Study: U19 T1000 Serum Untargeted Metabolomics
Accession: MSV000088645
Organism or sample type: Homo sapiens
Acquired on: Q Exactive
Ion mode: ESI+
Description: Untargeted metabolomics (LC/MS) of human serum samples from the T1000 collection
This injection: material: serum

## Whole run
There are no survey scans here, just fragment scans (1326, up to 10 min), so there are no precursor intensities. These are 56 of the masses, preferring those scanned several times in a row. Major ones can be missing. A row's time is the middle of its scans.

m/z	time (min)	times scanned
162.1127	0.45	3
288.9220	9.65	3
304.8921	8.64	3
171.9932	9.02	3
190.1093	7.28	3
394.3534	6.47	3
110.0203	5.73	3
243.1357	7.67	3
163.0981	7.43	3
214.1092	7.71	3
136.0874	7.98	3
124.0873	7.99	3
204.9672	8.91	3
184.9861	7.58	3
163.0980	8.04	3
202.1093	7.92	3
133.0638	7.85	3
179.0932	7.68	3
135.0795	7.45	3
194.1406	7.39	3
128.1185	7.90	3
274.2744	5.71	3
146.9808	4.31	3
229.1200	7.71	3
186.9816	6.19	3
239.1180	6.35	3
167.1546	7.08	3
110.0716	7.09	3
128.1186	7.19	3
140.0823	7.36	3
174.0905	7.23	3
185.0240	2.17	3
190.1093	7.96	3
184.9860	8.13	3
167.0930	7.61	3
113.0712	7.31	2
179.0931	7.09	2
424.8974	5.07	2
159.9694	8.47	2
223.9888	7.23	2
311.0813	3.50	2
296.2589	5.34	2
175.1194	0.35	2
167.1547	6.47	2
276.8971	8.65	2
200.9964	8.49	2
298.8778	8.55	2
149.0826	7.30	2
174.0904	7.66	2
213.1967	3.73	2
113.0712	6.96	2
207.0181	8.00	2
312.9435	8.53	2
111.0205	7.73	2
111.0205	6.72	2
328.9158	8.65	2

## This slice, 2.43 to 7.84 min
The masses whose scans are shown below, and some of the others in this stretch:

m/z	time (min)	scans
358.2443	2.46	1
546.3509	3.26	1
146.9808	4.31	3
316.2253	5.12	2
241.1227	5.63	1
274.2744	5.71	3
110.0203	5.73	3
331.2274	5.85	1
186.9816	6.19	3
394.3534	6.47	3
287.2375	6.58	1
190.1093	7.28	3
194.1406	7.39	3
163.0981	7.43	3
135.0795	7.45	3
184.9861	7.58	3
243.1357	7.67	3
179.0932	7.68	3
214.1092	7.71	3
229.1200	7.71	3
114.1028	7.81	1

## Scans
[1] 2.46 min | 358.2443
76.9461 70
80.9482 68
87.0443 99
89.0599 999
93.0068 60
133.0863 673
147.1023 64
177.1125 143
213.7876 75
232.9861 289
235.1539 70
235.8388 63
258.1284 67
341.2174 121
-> C15H36NO8+; most likely C15H32O8 as [M+NH4]+. No structure assigned. (p = 0.96). Likely class: Organooxygen compounds.
Peaks:
87.0443 C4H7O2+
89.0599 C4H9O2+
133.0863 C6H13O3+
147.1023 C7H15O3+
177.1125 C8H17O4+
341.2174 C15H33O8+ (loss of NH3)

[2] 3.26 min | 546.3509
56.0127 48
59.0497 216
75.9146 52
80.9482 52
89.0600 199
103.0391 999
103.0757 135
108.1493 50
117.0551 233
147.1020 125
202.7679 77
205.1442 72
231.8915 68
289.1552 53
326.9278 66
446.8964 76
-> C24H52NO12+; most likely C24H48O12 as [M+NH4]+. No structure assigned. (p = 0.90).
Peaks:
59.0497 C3H7O+
89.0600 C4H9O2+
103.0391 C4H7O3+
103.0757 C5H11O2+
117.0551 C5H9O3+
147.1020 C7H15O3+
205.1442 C10H21O4+
Structure candidates for C24H48O12 [M+NH4]+, most likely first:
CC(C)(C)OC(=O)COCCOCCOCCOCCOCCOCCOCCOCCOCCO (0.16)
COCCOCCOCCOCCOCCOCCOCCOCCOCCOCC(=O)OC(C)C (in silico) (0.05)
none of these (0.79)

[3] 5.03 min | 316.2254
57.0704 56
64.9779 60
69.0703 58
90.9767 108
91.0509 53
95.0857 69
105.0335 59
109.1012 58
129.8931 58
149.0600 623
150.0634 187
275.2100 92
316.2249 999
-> Composition C18H31NNaO2+; not identified further. This ion alone may not settle the call. (p = 0.98).
Peaks:
57.0704 C4H9+
69.0703 C5H9+
95.0857 C7H11+
105.0335 C7H5O+
109.1012 C8H13+
149.0600 C9H9O2+
316.2249 C18H31NNaO2+ (precursor)

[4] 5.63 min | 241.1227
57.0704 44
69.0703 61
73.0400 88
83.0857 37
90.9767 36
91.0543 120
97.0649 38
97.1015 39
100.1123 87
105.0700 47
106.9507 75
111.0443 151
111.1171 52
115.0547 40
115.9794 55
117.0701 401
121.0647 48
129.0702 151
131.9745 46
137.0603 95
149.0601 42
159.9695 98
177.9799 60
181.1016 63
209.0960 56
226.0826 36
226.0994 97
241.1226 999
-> Composition C16H17O2+; not identified further. (p = 0.93).
Peaks:
57.0704 C4H9+
69.0703 C5H9+
83.0857 C6H11+
91.0543 C7H7+
97.0649 C6H9O+
105.0700 C8H9+
111.0443 C6H7O2+
115.0547 C9H7+
117.0701 C9H9+
121.0647 C8H9O+
129.0702 C10H9+
137.0603 C8H9O2+
149.0601 C9H9O2+ (loss of C7H8)
181.1016 C14H13+ (loss of C2H4O2)
209.0960 C15H13O+ (loss of CH4O)
226.0994 C15H14O2+•
241.1226 C16H17O2+ (precursor)

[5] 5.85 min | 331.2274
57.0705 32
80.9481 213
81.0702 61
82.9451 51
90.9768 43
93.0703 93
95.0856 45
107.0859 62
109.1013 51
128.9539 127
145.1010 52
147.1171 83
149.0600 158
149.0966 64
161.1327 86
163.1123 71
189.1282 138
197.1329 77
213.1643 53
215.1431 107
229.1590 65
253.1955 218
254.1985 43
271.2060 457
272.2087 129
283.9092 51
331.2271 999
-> C21H31O3+; most likely C21H30O3 as [M+H]+. No structure assigned. (p = 0.92).
Peaks:
57.0705 C4H9+
81.0702 C6H9+
93.0703 C7H9+
95.0856 C7H11+
107.0859 C8H11+
109.1013 C8H13+
145.1010 C11H13+
147.1171 C11H15+
149.0600 C9H9O2+
149.0966 C10H13O+
161.1327 C12H17+
163.1123 C11H15O+
189.1282 C13H17O+
197.1329 C15H17+
213.1643 C16H21+
215.1431 C15H19O+
229.1590 C16H21O+
253.1955 C19H25+ (loss of C2H6O3)
271.2060 C19H27O+ (loss of C2H4O2)
331.2271 C21H31O3+ (precursor)
Structure candidates for C21H30O3 [M+H]+, most likely first:
C=C1CC23CCC4C(C)(C(=O)OC)CCCC4(C)C2CC1C(=O)C3 (0.08)
C=CC1(C)CCC2=C(C1)C(=O)CC1C(C)(C(=O)OC)CCCC21C (0.07)
CC(=O)OC1CCC2(C)C(CCC3C4=CCC(=O)C4(C)CCC32)C1 (0.04)
none of these (0.81)

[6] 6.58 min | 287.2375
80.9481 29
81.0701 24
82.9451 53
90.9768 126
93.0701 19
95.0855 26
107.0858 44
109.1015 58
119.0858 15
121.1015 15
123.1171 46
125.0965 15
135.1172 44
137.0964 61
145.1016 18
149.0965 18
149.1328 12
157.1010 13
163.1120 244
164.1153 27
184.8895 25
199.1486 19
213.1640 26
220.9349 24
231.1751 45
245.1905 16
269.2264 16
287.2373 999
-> C20H31O+; most likely C20H30O as [M+H]+. No structure assigned. (p = 0.91). Likely class: Prenol lipids.
Peaks:
81.0701 C6H9+
93.0701 C7H9+
95.0855 C7H11+
107.0858 C8H11+
109.1015 C8H13+
119.0858 C9H11+
121.1015 C9H13+
123.1171 C9H15+
125.0965 C8H13O+
135.1172 C10H15+
137.0964 C9H13O+
145.1016 C11H13+
149.0965 C10H13O+
149.1328 C11H17+
157.1010 C12H13+
163.1120 C11H15O+
199.1486 C15H19+ (loss of C5H12O)
213.1640 C16H21+ (loss of C4H10O)
231.1751 C16H23O+ (loss of C4H8)
245.1905 C17H25O+ (loss of C3H6)
269.2264 C20H29+ (loss of H2O)
287.2373 C20H31O+ (precursor)

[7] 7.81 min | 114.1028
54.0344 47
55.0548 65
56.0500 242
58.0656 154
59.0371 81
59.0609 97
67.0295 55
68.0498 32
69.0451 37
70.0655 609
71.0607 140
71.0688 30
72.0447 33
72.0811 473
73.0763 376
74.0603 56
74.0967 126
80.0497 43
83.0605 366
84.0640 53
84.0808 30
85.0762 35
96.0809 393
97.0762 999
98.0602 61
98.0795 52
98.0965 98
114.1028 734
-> Composition C5H12N3+; not identified further. (p = 1.00).
Peaks:
54.0344 C3H4N+ (loss of C2H8N2)
55.0548 C4H7+ (loss of CH5N3)
56.0500 C3H6N+ (loss of C2H6N2)
58.0656 C3H8N+ (loss of C2H4N2)
59.0609 C2H7N2+ (loss of C3H5N)
70.0655 C4H8N+ (loss of CH4N2)
71.0607 C3H7N2+ (loss of C2H5N)
72.0811 C4H10N+ (loss of CH2N2)
73.0763 C3H9N2+ (loss of C2H3N)
74.0967 C4H12N+ (loss of CN2)
83.0605 C4H7N2+ (loss of CH5N)
97.0762 C5H9N2+ (loss of NH3)
114.1028 C5H12N3+ (precursor)

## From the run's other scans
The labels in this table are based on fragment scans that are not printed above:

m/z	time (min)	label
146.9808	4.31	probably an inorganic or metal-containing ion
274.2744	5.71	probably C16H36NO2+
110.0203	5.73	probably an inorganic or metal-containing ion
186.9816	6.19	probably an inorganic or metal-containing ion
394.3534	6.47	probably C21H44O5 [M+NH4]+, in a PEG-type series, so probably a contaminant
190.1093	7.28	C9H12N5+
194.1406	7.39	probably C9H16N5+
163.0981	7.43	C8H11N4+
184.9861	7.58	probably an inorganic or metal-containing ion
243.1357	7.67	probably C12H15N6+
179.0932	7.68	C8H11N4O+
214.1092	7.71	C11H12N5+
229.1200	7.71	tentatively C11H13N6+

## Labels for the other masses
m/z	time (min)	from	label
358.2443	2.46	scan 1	probably C15H32O8 [M+NH4]+
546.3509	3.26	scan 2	probably C24H48O12 [M+NH4]+
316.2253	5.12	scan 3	probably C18H31NNaO2+
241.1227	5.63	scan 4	C16H17O2+
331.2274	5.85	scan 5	probably C21H30O3 [M+H]+
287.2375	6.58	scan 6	probably C20H30O [M+H]+
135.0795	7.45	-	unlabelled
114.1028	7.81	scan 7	C5H12N3+